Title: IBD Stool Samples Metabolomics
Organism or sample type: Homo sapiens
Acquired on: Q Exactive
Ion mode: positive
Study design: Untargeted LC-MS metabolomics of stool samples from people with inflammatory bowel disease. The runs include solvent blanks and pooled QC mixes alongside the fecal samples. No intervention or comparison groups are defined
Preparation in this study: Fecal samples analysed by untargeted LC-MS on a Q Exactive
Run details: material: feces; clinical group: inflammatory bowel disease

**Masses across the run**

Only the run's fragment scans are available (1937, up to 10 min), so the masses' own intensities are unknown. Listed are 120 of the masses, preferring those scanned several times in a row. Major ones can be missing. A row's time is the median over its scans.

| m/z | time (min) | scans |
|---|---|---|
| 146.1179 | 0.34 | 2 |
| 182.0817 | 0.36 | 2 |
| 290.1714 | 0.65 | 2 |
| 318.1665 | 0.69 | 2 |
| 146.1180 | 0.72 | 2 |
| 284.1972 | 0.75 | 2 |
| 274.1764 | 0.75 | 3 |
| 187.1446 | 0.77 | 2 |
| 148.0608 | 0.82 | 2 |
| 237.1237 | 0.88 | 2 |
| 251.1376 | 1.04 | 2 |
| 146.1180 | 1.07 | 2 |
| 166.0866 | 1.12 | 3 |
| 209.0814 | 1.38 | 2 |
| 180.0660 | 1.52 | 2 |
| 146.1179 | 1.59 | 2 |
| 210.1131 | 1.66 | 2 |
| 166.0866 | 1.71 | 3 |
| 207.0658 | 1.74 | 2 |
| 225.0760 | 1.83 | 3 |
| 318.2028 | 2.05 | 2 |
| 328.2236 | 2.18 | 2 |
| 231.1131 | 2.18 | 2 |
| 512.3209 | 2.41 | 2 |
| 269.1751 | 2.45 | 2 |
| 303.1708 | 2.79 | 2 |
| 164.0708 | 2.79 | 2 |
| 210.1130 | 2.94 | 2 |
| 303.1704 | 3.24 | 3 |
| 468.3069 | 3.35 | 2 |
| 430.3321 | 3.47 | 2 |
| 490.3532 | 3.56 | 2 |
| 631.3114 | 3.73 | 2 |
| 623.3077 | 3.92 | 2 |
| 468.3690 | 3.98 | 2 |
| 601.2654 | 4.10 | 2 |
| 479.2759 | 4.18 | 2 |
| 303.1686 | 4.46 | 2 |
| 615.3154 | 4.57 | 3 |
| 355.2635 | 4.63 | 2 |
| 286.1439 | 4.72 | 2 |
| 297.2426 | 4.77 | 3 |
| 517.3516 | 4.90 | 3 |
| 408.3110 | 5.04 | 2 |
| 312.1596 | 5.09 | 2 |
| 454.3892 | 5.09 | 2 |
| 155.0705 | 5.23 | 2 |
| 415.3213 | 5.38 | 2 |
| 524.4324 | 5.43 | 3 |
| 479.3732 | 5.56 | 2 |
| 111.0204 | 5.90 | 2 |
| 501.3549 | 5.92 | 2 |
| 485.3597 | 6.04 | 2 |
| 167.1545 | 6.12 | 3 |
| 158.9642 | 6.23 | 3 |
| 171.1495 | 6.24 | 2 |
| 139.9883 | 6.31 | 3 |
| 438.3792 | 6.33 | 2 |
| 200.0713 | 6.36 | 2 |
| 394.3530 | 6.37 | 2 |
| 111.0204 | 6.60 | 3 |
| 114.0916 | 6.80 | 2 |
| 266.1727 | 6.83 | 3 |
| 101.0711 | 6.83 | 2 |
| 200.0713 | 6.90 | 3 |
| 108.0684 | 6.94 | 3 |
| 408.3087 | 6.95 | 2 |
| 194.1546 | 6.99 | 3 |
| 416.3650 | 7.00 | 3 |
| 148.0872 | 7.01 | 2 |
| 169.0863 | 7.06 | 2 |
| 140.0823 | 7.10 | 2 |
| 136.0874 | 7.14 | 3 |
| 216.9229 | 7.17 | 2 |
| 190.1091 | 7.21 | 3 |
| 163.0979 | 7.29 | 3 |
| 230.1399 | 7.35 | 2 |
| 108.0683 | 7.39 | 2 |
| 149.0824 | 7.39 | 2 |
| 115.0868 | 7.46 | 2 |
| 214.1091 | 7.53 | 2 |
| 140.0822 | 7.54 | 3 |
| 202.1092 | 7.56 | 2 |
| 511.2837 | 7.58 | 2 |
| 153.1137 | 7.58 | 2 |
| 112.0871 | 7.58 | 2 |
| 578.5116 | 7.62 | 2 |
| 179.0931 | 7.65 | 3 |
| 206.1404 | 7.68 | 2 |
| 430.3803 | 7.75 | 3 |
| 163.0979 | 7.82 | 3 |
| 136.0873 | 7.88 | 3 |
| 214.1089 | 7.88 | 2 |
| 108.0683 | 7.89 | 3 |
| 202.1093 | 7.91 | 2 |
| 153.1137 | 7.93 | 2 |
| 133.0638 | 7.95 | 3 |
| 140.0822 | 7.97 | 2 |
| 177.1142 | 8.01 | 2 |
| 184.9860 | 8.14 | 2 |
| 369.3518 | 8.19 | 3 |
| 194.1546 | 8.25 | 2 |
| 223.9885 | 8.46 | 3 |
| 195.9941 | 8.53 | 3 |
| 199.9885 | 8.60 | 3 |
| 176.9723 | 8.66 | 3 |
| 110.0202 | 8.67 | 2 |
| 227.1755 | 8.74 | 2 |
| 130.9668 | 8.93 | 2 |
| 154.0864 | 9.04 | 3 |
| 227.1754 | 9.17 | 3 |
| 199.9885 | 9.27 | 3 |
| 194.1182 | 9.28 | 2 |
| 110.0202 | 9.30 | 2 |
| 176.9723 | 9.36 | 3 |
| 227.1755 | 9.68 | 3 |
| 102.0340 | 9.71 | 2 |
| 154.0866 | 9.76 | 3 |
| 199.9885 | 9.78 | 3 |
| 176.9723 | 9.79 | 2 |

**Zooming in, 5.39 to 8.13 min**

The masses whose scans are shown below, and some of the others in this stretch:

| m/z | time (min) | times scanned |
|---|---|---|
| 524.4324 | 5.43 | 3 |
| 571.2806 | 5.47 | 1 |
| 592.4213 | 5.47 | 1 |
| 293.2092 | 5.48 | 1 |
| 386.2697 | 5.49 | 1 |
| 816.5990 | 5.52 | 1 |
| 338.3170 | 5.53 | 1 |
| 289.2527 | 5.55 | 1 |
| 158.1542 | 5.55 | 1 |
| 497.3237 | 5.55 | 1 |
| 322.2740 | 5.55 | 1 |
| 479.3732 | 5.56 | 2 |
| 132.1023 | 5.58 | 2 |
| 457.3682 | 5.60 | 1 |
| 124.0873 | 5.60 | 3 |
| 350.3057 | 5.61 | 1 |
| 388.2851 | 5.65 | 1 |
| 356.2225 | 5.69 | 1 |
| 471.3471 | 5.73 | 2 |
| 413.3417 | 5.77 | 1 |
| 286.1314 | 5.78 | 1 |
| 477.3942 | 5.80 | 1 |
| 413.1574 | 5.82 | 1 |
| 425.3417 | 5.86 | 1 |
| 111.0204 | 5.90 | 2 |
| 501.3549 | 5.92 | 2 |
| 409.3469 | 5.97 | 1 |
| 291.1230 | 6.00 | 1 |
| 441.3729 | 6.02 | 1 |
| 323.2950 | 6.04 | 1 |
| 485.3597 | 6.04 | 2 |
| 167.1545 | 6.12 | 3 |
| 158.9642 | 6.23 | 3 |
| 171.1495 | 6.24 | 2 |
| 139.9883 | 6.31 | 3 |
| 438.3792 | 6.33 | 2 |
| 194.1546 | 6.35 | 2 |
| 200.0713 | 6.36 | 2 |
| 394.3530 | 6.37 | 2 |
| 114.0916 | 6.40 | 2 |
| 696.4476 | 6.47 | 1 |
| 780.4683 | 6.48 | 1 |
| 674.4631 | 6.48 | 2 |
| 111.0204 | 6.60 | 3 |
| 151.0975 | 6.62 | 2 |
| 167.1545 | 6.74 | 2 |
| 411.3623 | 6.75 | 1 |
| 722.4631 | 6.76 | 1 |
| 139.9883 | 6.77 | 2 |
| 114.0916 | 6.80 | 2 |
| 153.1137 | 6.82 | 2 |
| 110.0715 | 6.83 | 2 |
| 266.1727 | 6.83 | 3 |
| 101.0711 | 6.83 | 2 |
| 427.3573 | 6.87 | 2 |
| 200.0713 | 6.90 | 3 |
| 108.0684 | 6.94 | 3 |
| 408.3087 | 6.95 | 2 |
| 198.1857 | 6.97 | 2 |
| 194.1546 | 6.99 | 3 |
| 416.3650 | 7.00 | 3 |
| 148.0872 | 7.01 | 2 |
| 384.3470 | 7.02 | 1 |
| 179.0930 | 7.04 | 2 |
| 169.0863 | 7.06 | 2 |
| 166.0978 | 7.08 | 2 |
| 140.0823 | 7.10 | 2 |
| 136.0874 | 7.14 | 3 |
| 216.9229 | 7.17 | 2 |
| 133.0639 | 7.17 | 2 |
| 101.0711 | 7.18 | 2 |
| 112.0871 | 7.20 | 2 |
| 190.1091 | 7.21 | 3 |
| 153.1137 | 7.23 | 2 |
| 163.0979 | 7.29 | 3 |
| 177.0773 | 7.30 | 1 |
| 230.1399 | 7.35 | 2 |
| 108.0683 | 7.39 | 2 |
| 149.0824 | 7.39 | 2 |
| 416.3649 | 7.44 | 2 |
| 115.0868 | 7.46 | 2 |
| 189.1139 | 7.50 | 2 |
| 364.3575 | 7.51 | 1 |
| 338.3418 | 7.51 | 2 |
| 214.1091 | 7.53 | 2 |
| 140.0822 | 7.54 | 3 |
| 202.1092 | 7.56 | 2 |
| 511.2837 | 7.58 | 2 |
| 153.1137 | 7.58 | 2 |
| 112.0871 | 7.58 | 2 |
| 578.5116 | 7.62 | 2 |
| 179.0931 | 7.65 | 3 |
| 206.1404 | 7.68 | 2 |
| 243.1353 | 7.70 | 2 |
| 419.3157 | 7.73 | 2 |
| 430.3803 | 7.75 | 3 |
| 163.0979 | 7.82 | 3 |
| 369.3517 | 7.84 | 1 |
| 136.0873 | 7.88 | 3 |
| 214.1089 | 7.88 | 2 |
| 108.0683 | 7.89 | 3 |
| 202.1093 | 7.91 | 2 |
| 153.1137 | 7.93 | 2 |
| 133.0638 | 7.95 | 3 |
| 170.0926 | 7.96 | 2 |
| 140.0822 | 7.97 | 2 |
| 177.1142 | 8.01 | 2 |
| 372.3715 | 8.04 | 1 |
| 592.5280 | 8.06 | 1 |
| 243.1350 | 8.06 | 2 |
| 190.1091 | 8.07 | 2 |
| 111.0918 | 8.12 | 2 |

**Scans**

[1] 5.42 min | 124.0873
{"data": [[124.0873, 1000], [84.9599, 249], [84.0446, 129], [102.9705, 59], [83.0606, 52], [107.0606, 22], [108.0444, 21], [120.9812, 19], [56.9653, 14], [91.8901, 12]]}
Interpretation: Tentative composition C6H10N3+. This spectrum alone may not be enough to confirm it.

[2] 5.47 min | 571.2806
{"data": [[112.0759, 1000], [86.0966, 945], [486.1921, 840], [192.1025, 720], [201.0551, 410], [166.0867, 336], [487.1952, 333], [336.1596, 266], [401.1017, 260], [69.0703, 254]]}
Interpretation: Ion C34H39N2O6+, likely [M+H]+ of C34H38N2O6; structure open. Estimated probability 0.99. Likely class: Benzodioxoles.
Fragment ions: 69.0703 C5H9+ | 86.0966 C5H12N+ | 112.0759 C6H10NO+ | 166.0867 C9H12NO2+ | 192.1025 C11H14NO2+ | 201.0551 C12H9O3+ | 336.1596 C21H22NO3+ | 401.1017 C24H17O6+ (loss of C10H22N2) | 486.1921 C29H28NO6+ (loss of C5H11N)
Possible structures for C34H38N2O6 [M+H]+ (probability): O=C(C1C=CC(c2ccc3c(c2)OCO3)C(C=Cc2ccc3c(c2)OCO3)C1C(=O)N1CCCCC1)N1CCCCC1: 14% | O=C(C1C=CC(c2ccc3c(c2)OCO3)C(C(=O)N2CCCCC2)C1C=Cc1ccc2c(c1)OCO2)N1CCCCC1: 5% | O=C(C=CC1C(C(=O)N2CCCCC2)C(C=Cc2ccc3c(c2)OCO3)C1c1ccc2c(c1)OCO2)N1CCCCC1: 3% | O=C(C=CC1C(C(=O)N2CCCCC2)C=CC(c2ccc3c(c2)OCO3)C1c1ccc2c(c1)OCO2)N1CCCCC1: 3% | none of these: 75%

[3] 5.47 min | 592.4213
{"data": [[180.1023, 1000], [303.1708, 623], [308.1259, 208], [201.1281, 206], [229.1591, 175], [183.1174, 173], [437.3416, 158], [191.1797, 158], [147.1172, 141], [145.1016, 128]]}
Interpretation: Tentative composition C34H58NO7+. Estimated probability 0.55.
Fragment ions: 145.1016 C11H13+ | 147.1172 C11H15+ | 180.1023 C10H14NO2+ | 183.1174 C14H15+ | 191.1797 C14H23+ | 201.1281 C14H17O+ | 229.1591 C16H21O+ | 308.1259 C16H20O6+•

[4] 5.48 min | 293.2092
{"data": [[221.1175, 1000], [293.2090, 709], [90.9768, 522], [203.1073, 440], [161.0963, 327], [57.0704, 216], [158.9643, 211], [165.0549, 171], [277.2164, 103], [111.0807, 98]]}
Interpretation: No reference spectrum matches. Formula: undetermined. By mass alone: 111.0807 C7H11O+, 57.0704 C4H9+.

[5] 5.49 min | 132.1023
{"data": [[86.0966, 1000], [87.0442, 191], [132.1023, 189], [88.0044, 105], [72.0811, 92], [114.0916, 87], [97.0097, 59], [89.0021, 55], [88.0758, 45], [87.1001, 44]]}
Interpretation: [M+H]+ of C6H13NO2; a weak lead is Leucine, CC(C)CC(N)C(=O)O or something close to it. Estimated probability 0.67.
Fragment ions: 72.0811 C4H10N+ (loss of C2H4O2) | 86.0966 C5H12N+ (loss of CH2O2) | 87.0442 C4H7O2+ (loss of C2H7N) | 88.0758 C4H10NO+ (loss of C2H4O) | 114.0916 C6H12NO+ (loss of H2O) | 132.1023 C6H14NO2+ (precursor)

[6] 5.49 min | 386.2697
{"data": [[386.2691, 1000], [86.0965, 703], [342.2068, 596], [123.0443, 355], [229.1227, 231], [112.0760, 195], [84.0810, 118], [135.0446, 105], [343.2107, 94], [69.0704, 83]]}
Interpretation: Ion C24H36NO3+, likely [M+H]+ of C24H35NO3; structure open. Estimated probability 0.83.
Fragment ions: 69.0704 C5H9+ | 84.0810 C5H10N+ | 86.0965 C5H12N+ | 112.0760 C6H10NO+ | 123.0443 C7H7O2+ | 135.0446 C8H7O2+ | 229.1227 C15H17O2+ (loss of C9H19NO) | 342.2068 C21H28NO3+ (loss of C3H8) | 386.2691 C24H36NO3+ (precursor)
Possible structures for C24H35NO3 [M+H]+ (probability): O=C(C=CCCCCCCCCC=Cc1ccc(O)c(O)c1)N1CCCCC1 (in silico): 7% | O=C(CCCCCCCCCC=Cc1ccc2c(c1)OCO2)N1CCCCC1 (in silico): 5% | none of these: 88%

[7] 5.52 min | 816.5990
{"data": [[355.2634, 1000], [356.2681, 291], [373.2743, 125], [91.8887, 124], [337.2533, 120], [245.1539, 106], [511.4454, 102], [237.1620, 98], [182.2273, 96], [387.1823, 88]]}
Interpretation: Tentative composition C48H82NO9+. Estimated probability 0.50.
Fragment ions: 245.1539 C16H21O2+ | 337.2533 C24H33O+ | 355.2634 C24H35O2+ | 373.2743 C24H37O3+
Possible structures for C48H78O9 [M+NH4]+ (probability): CC(CCC(=O)OC1CCC2(C)C(C1)CC(O)C1C2CC(O)C2(C)C(C(C)CCC(=O)O)CCC12)C1CCC2C3C(O)CC4CC(O)CCC4(C)C3CC(O)C12C: 31% | none of these: 69%

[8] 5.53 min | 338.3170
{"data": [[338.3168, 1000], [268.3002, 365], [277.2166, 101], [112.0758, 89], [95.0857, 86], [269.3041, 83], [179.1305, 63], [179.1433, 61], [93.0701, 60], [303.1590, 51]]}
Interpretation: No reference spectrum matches. Candidate ion formulas, none certain: C20H40N3O+ 0.36. By mass alone: 112.0758 C6H10NO+, 95.0857 C7H11+, 93.0701 C7H9+.

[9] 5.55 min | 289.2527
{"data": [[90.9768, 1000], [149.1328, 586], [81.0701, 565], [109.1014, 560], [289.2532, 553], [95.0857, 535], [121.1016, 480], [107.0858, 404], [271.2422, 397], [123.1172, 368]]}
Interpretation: Ion formula C20H33O+; adduct and structure open. Estimated probability 1.00.
Fragment ions: 81.0701 C6H9+ | 95.0857 C7H11+ (loss of C13H22O) | 107.0858 C8H11+ (loss of C12H22O) | 109.1014 C8H13+ (loss of C12H20O) | 121.1016 C9H13+ (loss of C11H20O) | 123.1172 C9H15+ (loss of C11H18O) | 149.1328 C11H17+ (loss of C9H16O) | 271.2422 C20H31+ (loss of H2O) | 289.2532 C20H33O+ (precursor)

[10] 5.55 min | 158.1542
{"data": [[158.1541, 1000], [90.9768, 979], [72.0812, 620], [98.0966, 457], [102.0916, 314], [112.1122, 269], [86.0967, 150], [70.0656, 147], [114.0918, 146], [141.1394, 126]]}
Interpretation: Ion C9H20NO+, likely [M+H]+ of C9H19NO; structure open. Estimated probability 0.87.
Fragment ions: 70.0656 C4H8N+ (loss of C5H12O) | 72.0812 C4H10N+ (loss of C5H10O) | 86.0967 C5H12N+ (loss of C4H8O) | 98.0966 C6H12N+ (loss of C3H8O) | 102.0916 C5H12NO+ (loss of C4H8) | 112.1122 C7H14N+ (loss of C2H6O) | 114.0918 C6H12NO+ (loss of C3H8) | 158.1541 C9H20NO+ (precursor)
Possible structures for C9H19NO [M+H]+ (probability): N-(2-methylpropyl)pentanamide, CCCCC(=O)NCC(C)C: 11% | 3-methyl-N-(2-methylpropyl)butanamide, CC(C)CNC(=O)CC(C)C: 8% | N,N-dibutylformamide, CCCCN(C=O)CCCC: 4% | none of these: 77%

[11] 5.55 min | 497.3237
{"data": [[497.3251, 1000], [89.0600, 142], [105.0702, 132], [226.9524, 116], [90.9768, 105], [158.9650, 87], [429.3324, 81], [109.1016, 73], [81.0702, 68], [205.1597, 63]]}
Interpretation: Tentative composition C29H46NaO5+. Another ion of the same compound would help confirm this. Estimated probability 0.81.
Fragment ions: 81.0702 C6H9+ | 105.0702 C8H9+ | 109.1016 C8H13+ | 205.1597 C14H21O+ | 497.3251 C29H46NaO5+ (precursor)

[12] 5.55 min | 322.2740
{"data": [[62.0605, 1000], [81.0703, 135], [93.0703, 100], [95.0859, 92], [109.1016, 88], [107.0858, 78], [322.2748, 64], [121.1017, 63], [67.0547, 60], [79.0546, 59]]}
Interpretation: A weak lead: NAE 18:3, C20H35NO2, [M+H]+. Estimated probability 0.94.
Fragment ions: 62.0605 C2H8NO+ | 67.0547 C5H7+ | 79.0546 C6H7+ | 81.0703 C6H9+ | 93.0703 C7H9+ | 95.0859 C7H11+ | 107.0858 C8H11+ | 109.1016 C8H13+ | 121.1017 C9H13+ | 322.2748 C20H36NO2+ (precursor)

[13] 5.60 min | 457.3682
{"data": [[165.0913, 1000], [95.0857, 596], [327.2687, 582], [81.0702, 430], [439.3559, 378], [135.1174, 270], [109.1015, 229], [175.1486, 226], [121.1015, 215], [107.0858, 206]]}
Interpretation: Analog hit: 22-Hydoxy-2-hopen-1-one | CC(C)(O)C1CCC2(C)C1CCC1(C)C2CCC2C3(C)C(=O)C=CC(C)(C)C3CCC21C | [M+H]+ | delta +15.9949 | +O. Likely C30H48O3, observed as [M+H]+. Treat the relationship as a lead only.
Fragment ions: 81.0702 C6H9+ | 95.0857 C7H11+ | 107.0858 C8H11+ | 109.1015 C8H13+ | 121.1015 C9H13+ | 135.1174 C10H15+ | 165.0913 C10H13O2+ | 175.1486 C13H19+

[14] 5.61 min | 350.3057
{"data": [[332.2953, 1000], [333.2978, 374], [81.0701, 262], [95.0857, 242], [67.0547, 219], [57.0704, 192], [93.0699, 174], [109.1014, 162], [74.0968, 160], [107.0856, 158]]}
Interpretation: Ion formula C22H40NO2+; adduct and structure open. Estimated probability 1.00.
Fragment ions: 57.0704 C4H9+ | 67.0547 C5H7+ | 74.0968 C4H12N+ | 81.0701 C6H9+ | 93.0699 C7H9+ | 95.0857 C7H11+ | 107.0856 C8H11+ | 109.1014 C8H13+ | 332.2953 C22H38NO+ (loss of H2O)

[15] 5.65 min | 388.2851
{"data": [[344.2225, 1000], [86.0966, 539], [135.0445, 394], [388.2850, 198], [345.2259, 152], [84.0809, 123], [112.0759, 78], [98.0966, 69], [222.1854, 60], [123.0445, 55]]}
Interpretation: Ion C24H38NO3+, likely [M+H]+ of C24H37NO3; structure open. Estimated probability 0.85.
Fragment ions: 84.0809 C5H10N+ | 86.0966 C5H12N+ | 98.0966 C6H12N+ | 112.0759 C6H10NO+ | 123.0445 C7H7O2+ | 135.0445 C8H7O2+ | 222.1854 C14H24NO+ (loss of C10H14O2) | 344.2225 C21H30NO3+ (loss of C3H8) | 388.2850 C24H38NO3+ (precursor)
Possible structures for C24H37NO3 [M+H]+ (probability): O=C(CCCCCCCCCCCc1ccc2c(c1)OCO2)N1CCCCC1 (in silico): 18% | none of these: 82%

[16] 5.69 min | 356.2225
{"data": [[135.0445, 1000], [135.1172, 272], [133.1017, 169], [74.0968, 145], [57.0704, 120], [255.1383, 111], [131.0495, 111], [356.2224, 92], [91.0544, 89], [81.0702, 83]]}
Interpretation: Ion formula C22H30NO3+; adduct and structure open. Estimated probability 1.00. Likely class: Benzodioxoles.
Fragment ions: 57.0704 C4H9+ | 74.0968 C4H12N+ | 81.0702 C6H9+ | 91.0544 C7H7+ | 131.0495 C9H7O+ | 133.1017 C10H13+ | 135.0445 C8H7O2+ | 135.1172 C10H15+ | 255.1383 C17H19O2+ (loss of C5H11NO) | 356.2224 C22H30NO3+ (precursor)

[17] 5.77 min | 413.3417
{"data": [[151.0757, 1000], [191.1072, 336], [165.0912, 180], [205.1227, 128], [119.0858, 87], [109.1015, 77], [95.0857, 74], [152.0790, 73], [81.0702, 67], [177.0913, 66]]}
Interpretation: Ion formula C28H45O2+; adduct and structure open. Estimated probability 0.99. Likely class: Prenol lipids.
Fragment ions: 81.0702 C6H9+ | 95.0857 C7H11+ | 109.1015 C8H13+ | 119.0858 C9H11+ | 151.0757 C9H11O2+ | 165.0912 C10H13O2+ | 177.0913 C11H13O2+ | 191.1072 C12H15O2+ | 205.1227 C13H17O2+

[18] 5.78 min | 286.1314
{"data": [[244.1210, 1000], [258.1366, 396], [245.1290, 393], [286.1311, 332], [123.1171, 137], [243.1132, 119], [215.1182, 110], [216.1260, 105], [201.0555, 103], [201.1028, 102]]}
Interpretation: Tentative composition C14H16N5O2+.

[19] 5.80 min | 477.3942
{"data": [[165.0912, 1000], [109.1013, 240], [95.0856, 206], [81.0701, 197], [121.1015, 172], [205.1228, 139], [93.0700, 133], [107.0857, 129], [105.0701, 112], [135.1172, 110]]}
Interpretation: Ion formula C30H53O4+; adduct and structure open. Estimated probability 0.99.
Fragment ions: 81.0701 C6H9+ | 93.0700 C7H9+ | 95.0856 C7H11+ | 105.0701 C8H9+ | 107.0857 C8H11+ | 109.1013 C8H13+ | 121.1015 C9H13+ | 135.1172 C10H15+ | 165.0912 C10H13O2+ | 205.1228 C13H17O2+

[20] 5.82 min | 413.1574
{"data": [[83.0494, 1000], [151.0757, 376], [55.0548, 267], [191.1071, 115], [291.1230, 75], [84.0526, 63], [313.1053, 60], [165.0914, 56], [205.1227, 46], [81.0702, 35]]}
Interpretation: Tentative composition C21H26NaO7+. Estimated probability 0.73.
Fragment ions: 55.0548 C4H7+ | 83.0494 C5H7O+ | 151.0757 C9H11O2+ | 165.0914 C10H13O2+ | 191.1071 C12H15O2+ | 205.1227 C13H17O2+ | 291.1230 C16H19O5+ (loss of C5H7NaO2) | 313.1053 C16H18NaO5+ (loss of C5H8O2)

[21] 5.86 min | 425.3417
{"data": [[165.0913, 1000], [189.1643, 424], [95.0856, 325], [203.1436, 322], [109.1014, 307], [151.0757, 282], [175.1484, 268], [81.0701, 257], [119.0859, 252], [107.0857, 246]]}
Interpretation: Ion C29H45O2+, likely [M+H]+ of C29H44O2; structure open. Estimated probability 0.82. Likely class: Prenol lipids.
Fragment ions: 81.0701 C6H9+ | 95.0856 C7H11+ | 107.0857 C8H11+ | 109.1014 C8H13+ | 119.0859 C9H11+ | 151.0757 C9H11O2+ | 165.0913 C10H13O2+ | 175.1484 C13H19+ | 189.1643 C14H21+ | 203.1436 C14H19O+
Possible structures (probability): alpha-Tocotrienol, CC(C)=CCCC(C)=CCCC(C)=CCCC1(C)CCc2c(C)c(O)c(C)c(C)c2O1 as [M+H]+: 50% | C=C(CCC=C(C)CCC=C(C)CCC=C(C)C)CCc1c(C)c(O)c(C)c(C)c1O as [M+H]+: 7% | CC(C)=CCCC(C)=CCCC(C)=CCCC(C)(O)CCc1c(C)c(O)c(C)c(C)c1O as [M+H-H2O]+: 5% | C=CC(=C(C)CCC=C(C)CCCC(C)C)C1(C)CCc2c(C)c(O)c(C)c(C)c2O1 as [M+H]+: 4% | CC(C)=CCCC(C)=CCCC(C)=CCCC(C)(O)CCc1c(C)c(C)c(O)c(O)c1C as [M+H-H2O]+: 4% | none of these: 30%

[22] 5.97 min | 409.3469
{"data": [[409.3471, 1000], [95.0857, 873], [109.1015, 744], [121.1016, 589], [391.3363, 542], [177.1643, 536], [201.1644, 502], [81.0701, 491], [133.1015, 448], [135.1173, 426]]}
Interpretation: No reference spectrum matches. Formula: undetermined. Precursor loses H2O to 391.3363. By mass alone: 135.1173 C10H15+, 133.1015 C10H13+, 121.1016 C9H13+, 109.1015 C8H13+, 95.0857 C7H11+, 81.0701 C6H9+.

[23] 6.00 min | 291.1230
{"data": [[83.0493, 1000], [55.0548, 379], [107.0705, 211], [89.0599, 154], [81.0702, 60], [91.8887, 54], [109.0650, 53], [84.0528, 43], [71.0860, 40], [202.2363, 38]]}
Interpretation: Tentative composition C16H19O5+. Estimated probability 0.86.
Fragment ions: 55.0548 C4H7+ | 71.0860 C5H11+ | 81.0702 C6H9+ | 83.0493 C5H7O+ | 89.0599 C4H9O2+ | 107.0705 C4H11O3+ (loss of C12H8O2) | 109.0650 C7H9O+ (loss of C9H10O4)

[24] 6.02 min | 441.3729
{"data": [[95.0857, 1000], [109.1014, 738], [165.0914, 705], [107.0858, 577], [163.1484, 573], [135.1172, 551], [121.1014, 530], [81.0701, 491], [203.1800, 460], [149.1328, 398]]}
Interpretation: Ion formula C30H49O2+; adduct and structure open. Estimated probability 1.00.
Fragment ions: 81.0701 C6H9+ | 95.0857 C7H11+ | 107.0858 C8H11+ | 109.1014 C8H13+ | 121.1014 C9H13+ | 135.1172 C10H15+ | 149.1328 C11H17+ | 163.1484 C12H19+ | 165.0914 C10H13O2+ | 203.1800 C15H23+

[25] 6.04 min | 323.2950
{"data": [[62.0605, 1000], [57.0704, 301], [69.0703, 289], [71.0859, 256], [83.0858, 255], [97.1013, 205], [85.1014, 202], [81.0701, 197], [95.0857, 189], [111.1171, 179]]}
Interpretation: Ion formula C21H39O2+; adduct and structure open. Estimated probability 1.00.
Fragment ions: 57.0704 C4H9+ | 69.0703 C5H9+ | 71.0859 C5H11+ | 81.0701 C6H9+ | 83.0858 C6H11+ | 85.1014 C6H13+ | 95.0857 C7H11+ | 97.1013 C7H13+ | 111.1171 C8H15+

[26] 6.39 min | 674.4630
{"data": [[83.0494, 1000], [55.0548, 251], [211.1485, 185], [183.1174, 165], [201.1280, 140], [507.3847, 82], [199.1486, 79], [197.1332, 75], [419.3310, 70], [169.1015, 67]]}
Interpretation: Ion C39H64NO8+, likely [M+NH4]+ of C39H60O8; structure open. Estimated probability 0.98.
Fragment ions: 55.0548 C4H7+ | 83.0494 C5H7O+ | 169.1015 C13H13+ | 183.1174 C14H15+ | 197.1332 C15H17+ | 199.1486 C15H19+ | 201.1280 C14H17O+ | 211.1485 C16H19+ | 419.3310 C30H43O+ | 507.3847 C34H51O3+ (loss of C5H13NO5)
Possible structures for C39H60O8 [M+NH4]+ (probability): CC=CC(=O)OCC12C(O)CC3(C)C(=CCC4C5(C)CCC(O)C(C)(COC(=O)C(C)=CC)C5CCC43C)C1CC(C)(C)C(O)C2O: 6% | CC=C(C)C(=O)OC1C(O)C(C)(C)CC2C3=CCC4C5(C)CCC(O)C(C)(C)C5CCC4(C)C3(C)CC(OC(C)=O)C21COC(C)=O: 5% | CC=C(C)C(=O)OC1C(OC(C)=O)C2(CO)C(OC(C)=O)CC3(C)C(=CCC4C5(C)CCC(O)C(C)(C)C5CCC43C)C2CC1(C)C (in silico): 5% | CC=C(C)C(=O)OC1C(OC(=O)C(C)=CC)C2(CO)C(CC1(C)C)C1=CCC3C4(C)CCC(O)C(C)C4CCC3(C)C1(C)C(O)C2O: 3% | none of these: 81%

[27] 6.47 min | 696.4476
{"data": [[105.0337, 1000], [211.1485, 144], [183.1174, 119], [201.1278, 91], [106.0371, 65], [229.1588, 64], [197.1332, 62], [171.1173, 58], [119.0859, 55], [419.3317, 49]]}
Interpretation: Tentative composition C39H63NNaO8+. Another ion of the same compound would help confirm this. Estimated probability 0.68.
Fragment ions: 105.0337 C7H5O+ | 119.0859 C9H11+ | 171.1173 C13H15+ | 183.1174 C14H15+ | 197.1332 C15H17+ | 201.1278 C14H17O+ | 211.1485 C16H19+ | 229.1588 C16H21O+ | 419.3317 C30H43O+

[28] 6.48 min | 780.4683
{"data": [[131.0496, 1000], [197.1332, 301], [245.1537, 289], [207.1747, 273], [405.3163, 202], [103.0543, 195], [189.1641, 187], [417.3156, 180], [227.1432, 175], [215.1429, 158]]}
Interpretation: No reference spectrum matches. Formula: undetermined. By mass alone: 103.0543 C8H7+.

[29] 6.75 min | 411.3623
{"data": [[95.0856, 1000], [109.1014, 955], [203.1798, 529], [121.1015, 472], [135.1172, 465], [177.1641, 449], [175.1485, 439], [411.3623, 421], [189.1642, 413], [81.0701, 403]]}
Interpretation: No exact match. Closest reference: Beta-Boswellic acid, CC1CCC2(C)CCC3(C)C(=CCC4C5(C)CCC(O)C(C)(C(=O)O)C5CCC43C)C2C1C ([M+H-H2O]+ 439.3571), shifted by -27.9949 (-CO). Ion formula C29H47O+. The link is tentative.
Fragment ions: 81.0701 C6H9+ | 95.0856 C7H11+ | 109.1014 C8H13+ | 121.1015 C9H13+ | 135.1172 C10H15+ | 175.1485 C13H19+ | 177.1641 C13H21+ | 189.1642 C14H21+ | 203.1798 C15H23+ | 411.3623 C29H47O+ (precursor)

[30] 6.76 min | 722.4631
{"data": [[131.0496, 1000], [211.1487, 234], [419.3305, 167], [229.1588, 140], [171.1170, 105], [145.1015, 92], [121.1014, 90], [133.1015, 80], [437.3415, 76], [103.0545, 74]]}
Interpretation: Tentative composition C43H64NO8+. Estimated probability 0.55.
Fragment ions: 103.0545 C8H7+ | 121.1014 C9H13+ | 131.0496 C9H7O+ | 133.1015 C10H13+ | 145.1015 C11H13+ | 171.1170 C13H15+ | 211.1487 C16H19+ | 229.1588 C16H21O+ | 419.3305 C30H43O+ | 437.3415 C30H45O2+

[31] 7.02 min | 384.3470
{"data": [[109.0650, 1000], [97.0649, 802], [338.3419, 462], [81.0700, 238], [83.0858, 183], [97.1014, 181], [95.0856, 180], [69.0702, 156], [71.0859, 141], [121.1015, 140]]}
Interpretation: Ion C23H46NO3+, likely [M+H]+ of C23H45NO3; structure open. Estimated probability 0.98.
Fragment ions: 69.0702 C5H9+ | 71.0859 C5H11+ | 81.0700 C6H9+ | 83.0858 C6H11+ | 95.0856 C7H11+ | 97.0649 C6H9O+ | 97.1014 C7H13+ | 109.0650 C7H9O+ | 121.1015 C9H13+ | 338.3419 C22H44NO+ (loss of CH2O2)
Possible structures for C23H45NO3 [M+H]+ (probability): 23-amino-23-oxotricosanoic acid, NC(=O)CCCCCCCCCCCCCCCCCCCCCC(=O)O: 10% | none of these: 90%

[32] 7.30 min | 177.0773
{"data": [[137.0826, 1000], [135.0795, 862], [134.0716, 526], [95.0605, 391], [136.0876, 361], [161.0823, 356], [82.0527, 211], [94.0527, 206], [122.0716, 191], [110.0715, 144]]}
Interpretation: Tentative composition C8H9N4O+. Estimated probability 0.85.
Fragment ions: 94.0527 C5H6N2+• | 95.0605 C5H7N2+ (loss of C3H2N2O) | 110.0715 C5H8N3+ (loss of C3HNO) | 122.0716 C6H8N3+ (loss of C2HNO) | 134.0716 C7H8N3+ (loss of HNCO) | 135.0795 C7H9N3+•

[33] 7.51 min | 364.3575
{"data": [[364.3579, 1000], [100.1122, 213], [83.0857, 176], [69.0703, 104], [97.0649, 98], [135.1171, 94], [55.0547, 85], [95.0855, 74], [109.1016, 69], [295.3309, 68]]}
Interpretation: Ion C24H46NO+, likely [M+H]+ of C24H45NO; structure open. Estimated probability 0.77.
Fragment ions: 55.0547 C4H7+ | 69.0703 C5H9+ | 83.0857 C6H11+ | 95.0855 C7H11+ | 97.0649 C6H9O+ | 100.1122 C6H14N+ | 109.1016 C8H13+ | 135.1171 C10H15+ | 364.3579 C24H46NO+ (precursor)

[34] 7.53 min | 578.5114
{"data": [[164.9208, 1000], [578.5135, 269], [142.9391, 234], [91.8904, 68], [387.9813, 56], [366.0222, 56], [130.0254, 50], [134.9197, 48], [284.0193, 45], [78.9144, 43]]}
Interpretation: Ion formula C34H69NNaO4+; adduct and structure open. Another ion of the same compound would help confirm this. Much of the strong signal is not assigned to this ion.

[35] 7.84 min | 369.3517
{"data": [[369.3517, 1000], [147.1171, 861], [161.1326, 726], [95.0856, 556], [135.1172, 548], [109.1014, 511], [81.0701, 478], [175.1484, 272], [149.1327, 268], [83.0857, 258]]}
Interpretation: Ion formula C27H45+; adduct and structure open. Estimated probability 1.00.
Fragment ions: 81.0701 C6H9+ | 83.0857 C6H11+ | 95.0856 C7H11+ | 109.1014 C8H13+ | 135.1172 C10H15+ | 147.1171 C11H15+ | 149.1327 C11H17+ | 161.1326 C12H17+ | 175.1484 C13H19+ (loss of C14H26) | 369.3517 C27H45+ (precursor)

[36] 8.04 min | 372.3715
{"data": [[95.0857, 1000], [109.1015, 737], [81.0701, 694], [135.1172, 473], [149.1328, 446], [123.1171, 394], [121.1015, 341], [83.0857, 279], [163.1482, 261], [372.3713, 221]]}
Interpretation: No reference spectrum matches. Formula: undetermined. By mass alone: 163.1482 C12H19+, 149.1328 C11H17+, 135.1172 C10H15+, 123.1171 C9H15+, 121.1015 C9H13+, 109.1015 C8H13+, 95.0857 C7H11+, 83.0857 C6H11+, 81.0701 C6H9+.

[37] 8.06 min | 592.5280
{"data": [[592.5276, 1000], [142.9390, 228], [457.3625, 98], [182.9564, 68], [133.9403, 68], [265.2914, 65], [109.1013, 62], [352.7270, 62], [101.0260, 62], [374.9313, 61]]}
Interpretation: Ion formula C35H71NNaO4+; adduct and structure open. Another ion of the same compound would help confirm this.

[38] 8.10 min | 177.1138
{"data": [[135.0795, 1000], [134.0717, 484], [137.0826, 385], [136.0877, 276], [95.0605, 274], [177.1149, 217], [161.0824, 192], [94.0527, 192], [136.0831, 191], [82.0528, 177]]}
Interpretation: Ion formula C9H13N4+; adduct and structure open. Another ion of the same compound would help confirm this. Estimated probability 0.92.
Fragment ions: 94.0527 C5H6N2+• | 95.0605 C5H7N2+ (loss of C4H6N2) | 134.0717 C7H8N3+ (loss of C2H5N) | 135.0795 C7H9N3+• | 136.0877 C7H10N3+ (loss of C2H3N) | 137.0826 C6H9N4+ (loss of C3H4) | 161.0824 C8H9N4+ (loss of CH4) | 177.1149 C9H13N4+ (precursor)

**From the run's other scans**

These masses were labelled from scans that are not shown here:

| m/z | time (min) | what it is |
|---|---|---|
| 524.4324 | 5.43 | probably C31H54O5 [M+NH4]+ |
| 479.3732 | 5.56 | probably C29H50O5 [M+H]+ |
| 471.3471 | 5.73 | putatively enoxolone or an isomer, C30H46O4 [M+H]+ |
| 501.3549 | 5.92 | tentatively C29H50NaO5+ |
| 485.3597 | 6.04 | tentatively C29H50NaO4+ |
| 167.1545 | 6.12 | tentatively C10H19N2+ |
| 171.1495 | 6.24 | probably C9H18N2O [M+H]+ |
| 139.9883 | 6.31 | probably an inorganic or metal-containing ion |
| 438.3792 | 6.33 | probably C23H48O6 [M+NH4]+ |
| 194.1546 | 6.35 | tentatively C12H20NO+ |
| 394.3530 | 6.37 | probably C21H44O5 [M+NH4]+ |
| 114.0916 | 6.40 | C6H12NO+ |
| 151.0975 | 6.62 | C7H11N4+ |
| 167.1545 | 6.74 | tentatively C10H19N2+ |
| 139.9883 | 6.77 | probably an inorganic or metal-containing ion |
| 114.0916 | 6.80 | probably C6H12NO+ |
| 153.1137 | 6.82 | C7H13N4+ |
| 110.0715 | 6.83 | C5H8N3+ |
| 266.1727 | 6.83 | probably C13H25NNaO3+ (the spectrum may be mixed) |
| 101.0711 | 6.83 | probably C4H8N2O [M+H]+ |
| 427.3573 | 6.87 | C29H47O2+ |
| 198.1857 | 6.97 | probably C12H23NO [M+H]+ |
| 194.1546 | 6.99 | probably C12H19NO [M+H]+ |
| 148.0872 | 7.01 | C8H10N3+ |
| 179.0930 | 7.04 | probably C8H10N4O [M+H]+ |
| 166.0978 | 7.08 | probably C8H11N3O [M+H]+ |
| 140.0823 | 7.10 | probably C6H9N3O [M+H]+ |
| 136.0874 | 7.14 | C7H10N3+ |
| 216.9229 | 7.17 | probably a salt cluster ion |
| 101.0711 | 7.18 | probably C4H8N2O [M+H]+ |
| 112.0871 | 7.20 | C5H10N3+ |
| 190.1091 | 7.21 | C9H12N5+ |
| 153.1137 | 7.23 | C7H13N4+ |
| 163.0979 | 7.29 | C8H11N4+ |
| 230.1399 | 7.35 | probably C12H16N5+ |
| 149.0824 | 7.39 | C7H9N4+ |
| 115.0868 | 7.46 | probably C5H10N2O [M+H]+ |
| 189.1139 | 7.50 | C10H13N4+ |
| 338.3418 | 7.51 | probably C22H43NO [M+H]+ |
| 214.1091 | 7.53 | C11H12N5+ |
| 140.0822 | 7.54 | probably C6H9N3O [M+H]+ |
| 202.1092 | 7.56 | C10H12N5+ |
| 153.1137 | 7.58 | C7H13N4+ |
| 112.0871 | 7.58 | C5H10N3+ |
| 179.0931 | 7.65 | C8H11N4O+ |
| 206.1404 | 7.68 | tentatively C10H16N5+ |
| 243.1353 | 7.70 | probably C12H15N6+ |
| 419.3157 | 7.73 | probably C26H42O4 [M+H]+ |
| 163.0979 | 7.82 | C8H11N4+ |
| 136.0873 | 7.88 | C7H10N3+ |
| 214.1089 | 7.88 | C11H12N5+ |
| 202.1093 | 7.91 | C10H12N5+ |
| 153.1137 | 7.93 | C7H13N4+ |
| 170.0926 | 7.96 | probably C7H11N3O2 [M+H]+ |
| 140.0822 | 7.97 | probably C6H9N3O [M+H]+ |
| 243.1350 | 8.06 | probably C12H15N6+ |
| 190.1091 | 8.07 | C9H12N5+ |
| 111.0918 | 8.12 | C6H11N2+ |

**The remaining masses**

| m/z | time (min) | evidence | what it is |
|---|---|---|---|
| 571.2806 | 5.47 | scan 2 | probably C34H38N2O6 [M+H]+ |
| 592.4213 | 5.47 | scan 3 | tentatively C34H58NO7+ |
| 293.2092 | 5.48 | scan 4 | unlabelled |
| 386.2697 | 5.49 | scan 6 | probably C24H35NO3 [M+H]+ |
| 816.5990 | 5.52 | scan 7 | tentatively C48H82NO9+ |
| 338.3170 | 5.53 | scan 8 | unlabelled |
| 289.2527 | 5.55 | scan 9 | C20H33O+ |
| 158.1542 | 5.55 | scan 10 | probably C9H19NO [M+H]+ |
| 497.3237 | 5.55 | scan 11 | tentatively C29H46NaO5+ |
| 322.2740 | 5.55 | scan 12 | tentatively NAE 18:3, C20H35NO2 [M+H]+ |
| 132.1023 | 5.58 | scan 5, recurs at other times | tentatively Leucine or an isomer, C6H13NO2 [M+H]+ (perhaps background, or a peak's tail) |
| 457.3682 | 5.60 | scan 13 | probably C30H48O3 [M+H]+ |
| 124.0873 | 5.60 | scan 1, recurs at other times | tentatively C6H10N3+ (perhaps background, or a peak's tail) |
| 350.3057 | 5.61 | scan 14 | C22H40NO2+ |
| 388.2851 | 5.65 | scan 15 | probably C24H37NO3 [M+H]+ |
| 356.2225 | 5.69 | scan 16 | C22H30NO3+ |
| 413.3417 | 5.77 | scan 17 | C28H45O2+ |
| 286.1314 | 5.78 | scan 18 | tentatively C14H16N5O2+ |
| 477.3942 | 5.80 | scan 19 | C30H53O4+ |
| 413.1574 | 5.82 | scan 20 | tentatively C21H26NaO7+ |
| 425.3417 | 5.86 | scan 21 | probably C29H44O2 [M+H]+ |
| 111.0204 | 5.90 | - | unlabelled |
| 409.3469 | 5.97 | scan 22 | unlabelled |
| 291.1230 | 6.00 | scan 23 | tentatively C16H19O5+ |
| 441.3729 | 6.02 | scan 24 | C30H49O2+ |
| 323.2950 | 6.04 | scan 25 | C21H39O2+ |
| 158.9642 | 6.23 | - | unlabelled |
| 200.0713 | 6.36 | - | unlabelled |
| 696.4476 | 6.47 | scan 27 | tentatively C39H63NNaO8+ |
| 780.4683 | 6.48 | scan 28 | unlabelled |
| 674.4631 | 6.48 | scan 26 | probably C39H60O8 [M+NH4]+ |
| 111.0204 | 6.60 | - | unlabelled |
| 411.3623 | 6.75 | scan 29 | C29H47O+ |
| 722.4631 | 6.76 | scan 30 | tentatively C43H64NO8+ |
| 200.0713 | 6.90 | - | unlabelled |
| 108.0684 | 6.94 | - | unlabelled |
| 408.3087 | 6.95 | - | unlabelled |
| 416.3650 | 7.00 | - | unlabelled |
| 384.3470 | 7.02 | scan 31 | probably C23H45NO3 [M+H]+ |
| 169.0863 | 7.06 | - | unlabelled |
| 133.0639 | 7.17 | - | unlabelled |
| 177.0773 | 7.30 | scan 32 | tentatively C8H9N4O+ |
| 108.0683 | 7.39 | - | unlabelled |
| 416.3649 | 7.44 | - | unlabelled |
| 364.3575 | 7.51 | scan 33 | probably C24H45NO [M+H]+ |
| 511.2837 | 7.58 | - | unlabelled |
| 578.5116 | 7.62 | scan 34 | probably C34H69NNaO4+ (the spectrum may be mixed) |
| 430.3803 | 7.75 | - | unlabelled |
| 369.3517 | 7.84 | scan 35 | C27H45+ |
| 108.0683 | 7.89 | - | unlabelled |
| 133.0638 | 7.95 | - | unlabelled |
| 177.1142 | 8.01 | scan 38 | probably C9H13N4+ |
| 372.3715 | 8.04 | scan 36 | unlabelled |
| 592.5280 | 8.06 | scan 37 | probably C35H71NNaO4+ |